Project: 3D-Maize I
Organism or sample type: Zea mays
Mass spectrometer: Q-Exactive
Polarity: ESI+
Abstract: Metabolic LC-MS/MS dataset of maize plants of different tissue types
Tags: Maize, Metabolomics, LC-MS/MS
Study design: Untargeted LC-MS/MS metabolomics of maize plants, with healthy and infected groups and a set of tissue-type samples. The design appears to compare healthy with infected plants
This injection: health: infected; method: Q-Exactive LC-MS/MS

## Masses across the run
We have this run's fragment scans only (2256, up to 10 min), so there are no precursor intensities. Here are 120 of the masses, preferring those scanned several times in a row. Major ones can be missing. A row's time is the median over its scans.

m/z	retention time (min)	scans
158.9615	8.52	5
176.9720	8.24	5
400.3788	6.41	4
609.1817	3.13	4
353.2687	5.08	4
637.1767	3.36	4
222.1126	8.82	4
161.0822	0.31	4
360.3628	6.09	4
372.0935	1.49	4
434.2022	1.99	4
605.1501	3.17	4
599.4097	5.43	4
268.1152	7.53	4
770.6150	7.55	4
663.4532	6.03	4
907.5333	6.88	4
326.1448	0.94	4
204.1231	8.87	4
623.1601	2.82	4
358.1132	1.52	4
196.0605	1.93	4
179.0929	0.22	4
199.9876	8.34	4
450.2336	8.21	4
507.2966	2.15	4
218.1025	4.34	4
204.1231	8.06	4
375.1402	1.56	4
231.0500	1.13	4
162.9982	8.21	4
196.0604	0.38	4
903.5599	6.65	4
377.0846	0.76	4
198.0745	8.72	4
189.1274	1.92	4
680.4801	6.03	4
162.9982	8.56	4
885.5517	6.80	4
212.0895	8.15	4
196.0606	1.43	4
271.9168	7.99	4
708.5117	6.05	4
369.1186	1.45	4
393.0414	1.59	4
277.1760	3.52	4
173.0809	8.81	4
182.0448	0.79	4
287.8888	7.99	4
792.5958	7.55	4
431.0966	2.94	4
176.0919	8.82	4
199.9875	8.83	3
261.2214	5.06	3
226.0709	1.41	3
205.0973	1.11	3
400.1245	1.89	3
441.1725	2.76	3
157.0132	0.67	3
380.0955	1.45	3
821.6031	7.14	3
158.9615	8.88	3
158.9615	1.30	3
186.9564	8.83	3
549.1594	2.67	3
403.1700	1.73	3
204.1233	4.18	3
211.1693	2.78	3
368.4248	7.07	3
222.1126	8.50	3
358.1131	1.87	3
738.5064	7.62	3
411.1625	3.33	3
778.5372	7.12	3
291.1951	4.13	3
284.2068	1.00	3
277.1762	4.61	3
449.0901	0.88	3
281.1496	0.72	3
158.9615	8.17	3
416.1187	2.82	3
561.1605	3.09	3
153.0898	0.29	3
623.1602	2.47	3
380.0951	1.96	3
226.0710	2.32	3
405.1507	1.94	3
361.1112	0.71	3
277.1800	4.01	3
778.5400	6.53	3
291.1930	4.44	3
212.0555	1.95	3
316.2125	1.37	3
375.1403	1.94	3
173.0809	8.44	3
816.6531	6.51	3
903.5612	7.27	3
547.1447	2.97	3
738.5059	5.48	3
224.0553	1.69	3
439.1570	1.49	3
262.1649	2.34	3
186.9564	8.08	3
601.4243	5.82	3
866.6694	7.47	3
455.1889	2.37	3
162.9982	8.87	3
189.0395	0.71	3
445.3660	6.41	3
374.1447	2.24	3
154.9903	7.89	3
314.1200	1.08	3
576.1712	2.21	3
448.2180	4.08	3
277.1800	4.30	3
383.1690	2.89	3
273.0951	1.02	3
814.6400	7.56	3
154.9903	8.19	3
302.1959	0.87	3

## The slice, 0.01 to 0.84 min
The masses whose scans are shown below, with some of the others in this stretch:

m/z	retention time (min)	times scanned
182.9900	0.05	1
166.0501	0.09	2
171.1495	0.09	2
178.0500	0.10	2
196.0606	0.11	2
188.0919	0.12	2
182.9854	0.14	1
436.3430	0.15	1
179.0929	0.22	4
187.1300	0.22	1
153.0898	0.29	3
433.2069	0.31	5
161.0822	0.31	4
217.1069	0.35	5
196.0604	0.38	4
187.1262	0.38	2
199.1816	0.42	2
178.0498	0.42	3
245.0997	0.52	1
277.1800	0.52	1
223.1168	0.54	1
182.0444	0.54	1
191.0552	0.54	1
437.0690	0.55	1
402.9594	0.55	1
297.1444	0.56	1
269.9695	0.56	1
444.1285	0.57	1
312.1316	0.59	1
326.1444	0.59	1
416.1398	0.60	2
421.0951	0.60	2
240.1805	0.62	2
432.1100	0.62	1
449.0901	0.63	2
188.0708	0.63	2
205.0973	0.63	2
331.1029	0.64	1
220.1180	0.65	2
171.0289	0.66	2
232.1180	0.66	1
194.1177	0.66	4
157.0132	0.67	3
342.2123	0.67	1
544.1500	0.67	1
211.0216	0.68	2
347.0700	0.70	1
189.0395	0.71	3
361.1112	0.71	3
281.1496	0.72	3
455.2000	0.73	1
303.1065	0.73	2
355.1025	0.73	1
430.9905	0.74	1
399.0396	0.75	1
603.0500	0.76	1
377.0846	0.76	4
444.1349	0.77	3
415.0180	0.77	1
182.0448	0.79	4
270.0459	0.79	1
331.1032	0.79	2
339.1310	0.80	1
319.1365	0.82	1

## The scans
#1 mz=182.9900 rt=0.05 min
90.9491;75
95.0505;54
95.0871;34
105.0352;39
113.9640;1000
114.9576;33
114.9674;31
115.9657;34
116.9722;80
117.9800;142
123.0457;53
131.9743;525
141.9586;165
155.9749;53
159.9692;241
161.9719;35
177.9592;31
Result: Reads as inorganic or metal-containing ion. Estimated probability 0.80.

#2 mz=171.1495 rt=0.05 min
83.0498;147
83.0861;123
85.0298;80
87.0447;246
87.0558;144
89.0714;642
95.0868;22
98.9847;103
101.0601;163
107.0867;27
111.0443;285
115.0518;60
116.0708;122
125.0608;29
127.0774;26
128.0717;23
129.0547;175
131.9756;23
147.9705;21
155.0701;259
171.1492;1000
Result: Best ion formula, uncertain: C9H19N2O+.

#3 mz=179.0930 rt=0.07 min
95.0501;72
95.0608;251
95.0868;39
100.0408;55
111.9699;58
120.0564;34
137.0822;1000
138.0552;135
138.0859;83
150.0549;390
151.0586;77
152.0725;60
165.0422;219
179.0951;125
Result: Best ion formula, uncertain: C8H11N4O+. Estimated probability 0.71.
Peaks: 95.0501 = C6H7O+ (loss of C2H4N4); 95.0608 = C5H7N2+ (loss of C3H4N2O); 137.0822 = C6H9N4+ (loss of C2H2O); 179.0951 = precursor

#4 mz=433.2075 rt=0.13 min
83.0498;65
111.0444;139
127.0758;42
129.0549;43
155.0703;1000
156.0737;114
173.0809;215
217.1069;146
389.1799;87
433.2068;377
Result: Tentatively 1,4,7,14,17,20-hexaoxacyclohexacosane-8,13,21,26-tetrone, O=C1CCCCC(=O)OCCOCCOC(=O)CCCCC(=O)OCCOCCO1 (C20H32O10, [M+H]+). Estimated probability 0.67. Likely class: Carboxylic acids and derivatives.
Peaks: 83.0498 = C5H7O+; 111.0444 = C6H7O2+; 127.0758 = C7H11O2+; 129.0549 = C6H9O3+; 155.0703 = C8H11O3+; 173.0809 = C8H13O4+; 217.1069 = C10H17O5+; 389.1799 = C18H29O9+ (loss of C2H4O); 433.2068 = precursor
Structure candidates for C20H32O10 [M+H]+, most likely first: 0.67 1,4,7,14,17,20-hexaoxacyclohexacosane-8,13,21,26-tetrone, O=C1CCCCC(=O)OCCOCCOC(=O)CCCCC(=O)OCCOCCO1; 0.33 something else

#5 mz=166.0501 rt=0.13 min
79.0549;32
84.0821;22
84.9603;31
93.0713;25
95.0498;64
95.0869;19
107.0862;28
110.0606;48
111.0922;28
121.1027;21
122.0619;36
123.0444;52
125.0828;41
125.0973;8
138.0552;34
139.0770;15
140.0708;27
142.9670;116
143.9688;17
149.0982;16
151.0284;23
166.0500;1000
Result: Best ion formula, uncertain: C8H8NO3+. A better scan would help confirm this.

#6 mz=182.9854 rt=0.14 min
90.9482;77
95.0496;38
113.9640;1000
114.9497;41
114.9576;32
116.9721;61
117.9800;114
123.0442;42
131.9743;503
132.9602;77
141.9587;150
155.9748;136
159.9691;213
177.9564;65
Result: Reads as inorganic or metal-containing ion. Estimated probability 0.80.

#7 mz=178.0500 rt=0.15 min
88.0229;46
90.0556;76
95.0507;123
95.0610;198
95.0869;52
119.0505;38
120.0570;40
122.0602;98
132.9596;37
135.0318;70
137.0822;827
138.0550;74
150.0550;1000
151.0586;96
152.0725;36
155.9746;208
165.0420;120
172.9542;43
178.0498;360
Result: Best ion formula, uncertain: C9H8NO3+.

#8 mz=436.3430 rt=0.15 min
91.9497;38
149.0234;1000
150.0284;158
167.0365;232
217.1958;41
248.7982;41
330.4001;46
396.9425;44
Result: C26H46NO4+; most likely C26H42O4 as [M+NH4]+. No structure assigned. Estimated probability 0.83.
Peaks: 149.0234 = C8H5O3+; 217.1958 = C16H25+
Structure candidates for C26H42O4 [M+NH4]+, most likely first: 0.10 Dinonyl phthalate, CCCCCCCCCOC(=O)c1ccccc1C(=O)OCCCCCCCCC; 0.03 dinonan-2-yl benzene-1,3-dicarboxylate, CCCCCCCC(C)OC(=O)c1cccc(C(=O)OC(C)CCCCCCC)c1; 0.03 Di(2,6-dimethyl-4-heptyl) phthalate, CC(C)CC(CC(C)C)OC(=O)c1ccccc1C(=O)OC(CC(C)C)CC(C)C; 0.84 something else

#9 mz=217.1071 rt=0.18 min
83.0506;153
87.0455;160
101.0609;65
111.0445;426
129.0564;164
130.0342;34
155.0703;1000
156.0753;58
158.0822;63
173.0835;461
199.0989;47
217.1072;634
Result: Best ion formula, uncertain: C9H14N4NaO+. A better scan would help confirm this.

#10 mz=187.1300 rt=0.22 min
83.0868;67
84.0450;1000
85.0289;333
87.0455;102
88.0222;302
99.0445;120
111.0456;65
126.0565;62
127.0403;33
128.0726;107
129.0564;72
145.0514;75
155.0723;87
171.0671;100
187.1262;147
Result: Unassigned.

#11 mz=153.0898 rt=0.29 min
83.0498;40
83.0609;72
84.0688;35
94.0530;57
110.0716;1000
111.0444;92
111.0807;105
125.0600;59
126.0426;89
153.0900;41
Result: C9H13O2+; most likely C9H12O2 as [M+H]+. No structure assigned.

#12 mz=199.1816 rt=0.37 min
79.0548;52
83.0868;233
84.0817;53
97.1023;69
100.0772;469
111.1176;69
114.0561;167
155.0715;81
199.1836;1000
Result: By mass alone: 111.1176 C8H15+.

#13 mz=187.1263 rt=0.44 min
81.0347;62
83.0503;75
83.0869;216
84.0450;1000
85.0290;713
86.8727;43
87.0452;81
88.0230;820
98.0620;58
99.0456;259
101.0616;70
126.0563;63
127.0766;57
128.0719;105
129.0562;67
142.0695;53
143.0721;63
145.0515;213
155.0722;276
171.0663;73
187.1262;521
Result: Best ion formula, uncertain: C9H19N2S+. This spectrum alone may not be enough to confirm it. Some main peaks are unassigned, so the spectrum may be mixed.

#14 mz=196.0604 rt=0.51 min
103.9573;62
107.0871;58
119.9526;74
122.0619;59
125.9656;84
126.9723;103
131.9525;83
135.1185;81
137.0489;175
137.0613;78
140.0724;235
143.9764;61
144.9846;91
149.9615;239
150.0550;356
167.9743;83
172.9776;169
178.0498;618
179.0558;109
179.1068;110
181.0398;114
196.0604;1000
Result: C9H10NO4+; most likely C9H9NO4 as [M+H]+. No structure assigned.

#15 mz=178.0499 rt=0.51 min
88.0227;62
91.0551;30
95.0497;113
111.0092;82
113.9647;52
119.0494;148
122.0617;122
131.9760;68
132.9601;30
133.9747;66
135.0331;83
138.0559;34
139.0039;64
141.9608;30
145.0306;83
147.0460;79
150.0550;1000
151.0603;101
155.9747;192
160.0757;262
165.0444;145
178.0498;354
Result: C9H8NO3+; most likely C9H7NO3 as [M+H]+. No structure assigned. Estimated probability 0.81.
Peaks: 95.0497 = C6H7O+ (loss of C3HNO2); 119.0494 = C8H7O+ (loss of CHNO2); 150.0550 = C8H8NO2+ (loss of CO); 178.0498 = precursor
Structure candidates for C9H7NO3 [M+H]+, most likely first: 0.22 5-Methoxyisatin, COc1ccc2c(c1)C(=O)C(=O)N2; 0.78 something else

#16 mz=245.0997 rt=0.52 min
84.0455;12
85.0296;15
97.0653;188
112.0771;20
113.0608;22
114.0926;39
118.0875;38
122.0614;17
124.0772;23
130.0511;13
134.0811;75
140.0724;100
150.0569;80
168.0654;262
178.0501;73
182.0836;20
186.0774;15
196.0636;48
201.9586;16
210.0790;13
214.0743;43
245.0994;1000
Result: By mass alone: 134.0811 C5H12NO3+.

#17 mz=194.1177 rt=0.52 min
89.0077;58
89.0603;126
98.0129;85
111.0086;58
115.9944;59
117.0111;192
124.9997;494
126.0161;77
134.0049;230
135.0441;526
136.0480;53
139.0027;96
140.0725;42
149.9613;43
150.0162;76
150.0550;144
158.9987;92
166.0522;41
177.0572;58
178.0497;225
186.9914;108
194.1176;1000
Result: C11H16NO2+; most likely C11H15NO2 as [M+H]+. No structure assigned.

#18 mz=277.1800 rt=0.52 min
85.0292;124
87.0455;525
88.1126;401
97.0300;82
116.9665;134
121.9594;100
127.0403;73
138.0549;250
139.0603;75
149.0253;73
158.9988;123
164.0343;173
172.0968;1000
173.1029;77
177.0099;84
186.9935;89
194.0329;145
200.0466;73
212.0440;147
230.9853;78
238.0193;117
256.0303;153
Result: By mass alone: 88.1126 C5H14N+, 85.0292 C4H5O2+.

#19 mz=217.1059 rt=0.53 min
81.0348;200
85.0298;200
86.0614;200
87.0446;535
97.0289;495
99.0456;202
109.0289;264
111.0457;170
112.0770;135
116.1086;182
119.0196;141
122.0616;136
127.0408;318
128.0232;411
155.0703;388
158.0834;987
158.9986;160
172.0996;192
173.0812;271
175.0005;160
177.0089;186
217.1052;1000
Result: By mass alone: 155.0703 C8H11O3+, 97.0289 C5H5O2+, 87.0446 C4H7O2+.

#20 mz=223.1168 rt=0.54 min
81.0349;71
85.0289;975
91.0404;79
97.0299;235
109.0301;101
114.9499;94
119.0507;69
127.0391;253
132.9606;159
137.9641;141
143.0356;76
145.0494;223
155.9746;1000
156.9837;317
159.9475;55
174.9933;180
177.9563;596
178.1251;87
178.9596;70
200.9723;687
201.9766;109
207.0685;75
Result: Unknown.

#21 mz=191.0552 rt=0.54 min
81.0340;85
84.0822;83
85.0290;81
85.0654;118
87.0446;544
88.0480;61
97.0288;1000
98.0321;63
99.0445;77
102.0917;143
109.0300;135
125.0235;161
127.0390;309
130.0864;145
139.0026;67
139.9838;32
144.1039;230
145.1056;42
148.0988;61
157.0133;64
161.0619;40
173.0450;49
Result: The ion is C7H11O6+. Estimated probability 1.00.
Peaks: 81.0340 = C5H5O+; 85.0290 = C4H5O2+; 85.0654 = C5H9O+; 87.0446 = C4H7O2+; 97.0288 = C5H5O2+ (loss of C2H6O4); 99.0445 = C5H7O2+ (loss of C2H4O4); 125.0235 = C6H5O3+; 127.0390 = C6H7O3+ (loss of CH2O2 + H2O); 157.0133 = C6H5O5+; 173.0450 = C7H9O5+ (loss of H2O)
Structure candidates for C7H10O6 [M+H]+, most likely first: 0.25 3-Dehydroquinic acid, O=C1CC(O)(C(=O)O)CC(O)C1O; 0.08 3,4,5-trihydroxy-5-(hydroxymethyl)cyclohexane-1,2-dione, O=C1CC(O)(CO)C(O)C(O)C1=O; 0.67 something else

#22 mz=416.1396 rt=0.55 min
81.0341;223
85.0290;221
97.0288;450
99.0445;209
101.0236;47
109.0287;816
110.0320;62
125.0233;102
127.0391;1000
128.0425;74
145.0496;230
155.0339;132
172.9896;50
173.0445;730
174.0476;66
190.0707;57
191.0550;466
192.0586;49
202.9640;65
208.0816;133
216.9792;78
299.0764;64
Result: C14H26NO13+; most likely C14H22O13 as [M+NH4]+. No structure assigned. Estimated probability 0.94.
Peaks: 81.0341 = C5H5O+; 85.0290 = C4H5O2+; 97.0288 = C5H5O2+; 99.0445 = C5H7O2+; 101.0236 = C4H5O3+; 109.0287 = C6H5O2+; 125.0233 = C6H5O3+; 127.0391 = C6H7O3+; 145.0496 = C6H9O4+; 155.0339 = C7H7O4+; 173.0445 = C7H9O5+; 190.0707 = C7H12NO5+; 191.0550 = C7H11O6+; 208.0816 = C7H14NO6+; 299.0764 = C13H15O8+

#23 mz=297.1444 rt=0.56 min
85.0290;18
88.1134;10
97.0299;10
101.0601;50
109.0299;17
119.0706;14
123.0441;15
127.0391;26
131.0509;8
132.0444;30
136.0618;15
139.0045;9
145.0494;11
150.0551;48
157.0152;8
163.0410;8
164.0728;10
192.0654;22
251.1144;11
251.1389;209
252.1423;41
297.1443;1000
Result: Best ion formula, uncertain: C14H21N2O5+. Estimated probability 0.64.
Peaks: 85.0290 = C4H5O2+; 101.0601 = C5H9O2+; 119.0706 = C5H11O3+; 123.0441 = C7H7O2+; 127.0391 = C6H7O3+; 132.0444 = C8H6NO+; 145.0494 = C6H9O4+; 150.0551 = C8H8NO2+; 192.0654 = C10H10NO3+; 251.1389 = C13H19N2O3+ (loss of CH2O2); 297.1443 = precursor
Structure candidates for C14H20N2O5 [M+H]+, most likely first: 0.06 CCCCCNC(Cc1ccc(O)c([N+](=O)[O-])c1)C(=O)O (in silico); 0.04 CCCC(C)NC(Cc1ccc(O)c([N+](=O)[O-])c1)C(=O)O; 0.90 something else

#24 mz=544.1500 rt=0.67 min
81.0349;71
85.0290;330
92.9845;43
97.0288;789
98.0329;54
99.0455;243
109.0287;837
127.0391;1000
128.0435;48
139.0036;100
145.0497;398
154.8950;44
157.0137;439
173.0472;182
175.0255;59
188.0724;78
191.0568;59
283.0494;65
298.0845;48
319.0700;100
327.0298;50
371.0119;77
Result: By mass alone: 157.0137 C6H5O5+, 127.0391 C6H7O3+, 109.0287 C6H5O2+, 97.0288 C5H5O2+, 85.0290 C4H5O2+.

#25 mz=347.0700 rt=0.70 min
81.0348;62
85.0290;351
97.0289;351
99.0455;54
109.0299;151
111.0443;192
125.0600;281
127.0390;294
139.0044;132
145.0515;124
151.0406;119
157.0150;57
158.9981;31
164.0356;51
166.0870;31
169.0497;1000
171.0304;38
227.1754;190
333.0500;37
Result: By mass alone: 127.0390 C6H7O3+, 125.0600 C7H9O2+, 111.0443 C6H7O2+, 97.0289 C5H5O2+, 85.0290 C4H5O2+.

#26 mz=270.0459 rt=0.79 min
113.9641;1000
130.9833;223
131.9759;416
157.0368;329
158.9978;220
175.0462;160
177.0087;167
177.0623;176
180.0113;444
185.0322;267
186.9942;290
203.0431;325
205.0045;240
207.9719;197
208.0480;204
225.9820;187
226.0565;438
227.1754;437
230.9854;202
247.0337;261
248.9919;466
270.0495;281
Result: Mass differences fit CO2 to 226.0565.

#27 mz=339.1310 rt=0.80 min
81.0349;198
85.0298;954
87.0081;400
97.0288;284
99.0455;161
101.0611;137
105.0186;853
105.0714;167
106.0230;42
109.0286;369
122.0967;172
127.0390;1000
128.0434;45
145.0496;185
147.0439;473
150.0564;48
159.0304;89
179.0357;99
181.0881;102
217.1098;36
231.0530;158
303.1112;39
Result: By mass alone: 127.0390 C6H7O3+, 122.0967 C8H12N+, 109.0286 C6H5O2+, 105.0186 C3H5O4+, 97.0288 C5H5O2+, 87.0081 C3H3O3+.

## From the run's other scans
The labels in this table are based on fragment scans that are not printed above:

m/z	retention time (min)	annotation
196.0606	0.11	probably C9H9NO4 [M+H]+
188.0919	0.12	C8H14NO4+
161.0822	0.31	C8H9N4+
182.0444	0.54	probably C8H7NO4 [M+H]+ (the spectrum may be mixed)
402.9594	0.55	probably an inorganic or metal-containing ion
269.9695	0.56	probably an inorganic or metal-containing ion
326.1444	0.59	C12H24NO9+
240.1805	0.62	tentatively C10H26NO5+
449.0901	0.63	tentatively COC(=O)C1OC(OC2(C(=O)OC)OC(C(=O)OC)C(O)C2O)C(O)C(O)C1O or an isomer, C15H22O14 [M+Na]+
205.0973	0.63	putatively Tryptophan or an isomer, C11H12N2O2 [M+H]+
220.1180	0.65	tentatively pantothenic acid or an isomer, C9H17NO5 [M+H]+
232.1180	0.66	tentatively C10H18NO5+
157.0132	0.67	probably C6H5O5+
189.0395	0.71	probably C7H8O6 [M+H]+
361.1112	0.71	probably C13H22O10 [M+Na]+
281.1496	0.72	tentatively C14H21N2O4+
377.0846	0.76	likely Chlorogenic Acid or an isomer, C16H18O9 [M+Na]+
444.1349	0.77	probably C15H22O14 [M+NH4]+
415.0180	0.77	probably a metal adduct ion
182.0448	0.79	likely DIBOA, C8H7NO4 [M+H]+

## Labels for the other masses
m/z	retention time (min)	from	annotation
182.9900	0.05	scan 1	probably an inorganic or metal-containing ion
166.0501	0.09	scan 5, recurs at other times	tentatively C8H8NO3+ (perhaps background, or a peak's tail)
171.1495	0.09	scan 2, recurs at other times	tentatively C9H19N2O+ (perhaps background, or a peak's tail)
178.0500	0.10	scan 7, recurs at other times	tentatively C9H8NO3+ (perhaps background, or a peak's tail)
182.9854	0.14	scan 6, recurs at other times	probably an inorganic or metal-containing ion (perhaps background, or a peak's tail)
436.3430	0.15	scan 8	probably C26H42O4 [M+NH4]+
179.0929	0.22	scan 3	tentatively C8H11N4O+
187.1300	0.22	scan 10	unlabelled
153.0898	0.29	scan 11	probably C9H12O2 [M+H]+
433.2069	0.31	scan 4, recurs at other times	tentatively 1,4,7,14,17,20-hexaoxacyclohexacosane-8,13,21,26-tetrone, C20H32O10 [M+H]+, usually a lab contaminant (perhaps background, or a peak's tail)
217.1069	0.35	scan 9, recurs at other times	tentatively C9H14N4NaO+ (perhaps background, or a peak's tail)
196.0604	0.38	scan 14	probably C9H9NO4 [M+H]+
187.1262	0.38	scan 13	tentatively C9H19N2S+ (the spectrum may be mixed)
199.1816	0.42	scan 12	unlabelled
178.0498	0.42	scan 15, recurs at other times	probably C9H7NO3 [M+H]+ (perhaps background, or a peak's tail)
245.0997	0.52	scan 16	unlabelled
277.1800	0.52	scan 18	unlabelled
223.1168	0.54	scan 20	unlabelled
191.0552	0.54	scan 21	C7H11O6+
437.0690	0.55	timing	probably [M+K]+ of the molecule that gives 416.1398 (C14H22O13)
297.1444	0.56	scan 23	tentatively C14H21N2O5+
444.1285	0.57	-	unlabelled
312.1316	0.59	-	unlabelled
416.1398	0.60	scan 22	probably C14H22O13 [M+NH4]+
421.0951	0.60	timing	probably [M+Na]+ of the molecule that gives 416.1398 (C14H22O13)
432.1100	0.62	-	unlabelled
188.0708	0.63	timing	probably [M+H-NH3]+ of the molecule that gives 205.0973 (putatively Tryptophan or an isomer)
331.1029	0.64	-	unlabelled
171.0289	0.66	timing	probably [M+H-H2O]+ of the molecule that gives 189.0395 (C7H8O6)
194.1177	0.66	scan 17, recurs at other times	probably C11H15NO2 [M+H]+ (perhaps background, or a peak's tail)
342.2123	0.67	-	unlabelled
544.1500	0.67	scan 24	unlabelled
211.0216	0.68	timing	probably [M+Na]+ of the molecule that gives 189.0395 (C7H8O6)
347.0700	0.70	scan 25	unlabelled
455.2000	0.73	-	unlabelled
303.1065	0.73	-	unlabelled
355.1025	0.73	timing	probably [M+H]+ of the molecule that gives 377.0846 (likely Chlorogenic Acid or an isomer)
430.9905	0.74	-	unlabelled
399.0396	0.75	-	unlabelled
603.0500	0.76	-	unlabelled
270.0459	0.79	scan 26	unlabelled
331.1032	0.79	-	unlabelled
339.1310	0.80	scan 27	unlabelled
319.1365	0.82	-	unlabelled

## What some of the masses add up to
- At 0.60 min, 3 masses probably come from one molecule, C14H22O13: 416.1398 [M+NH4]+, 421.0951 [M+Na]+ and 437.0690 [M+K]+.
- At 0.63 min, 2 masses probably come from one molecule, putatively Tryptophan or an isomer (C11H12N2O2): 205.0973 [M+H]+ and 188.0708 [M+H-NH3]+.
- At 0.71 min, 3 masses probably come from one molecule, C7H8O6: 189.0395 [M+H]+, 211.0216 [M+Na]+ and 171.0289 [M+H-H2O]+.
- At 0.76 min, 2 masses probably come from one molecule, likely Chlorogenic Acid or an isomer (C16H18O9): 377.0846 [M+Na]+ and 355.1025 [M+H]+.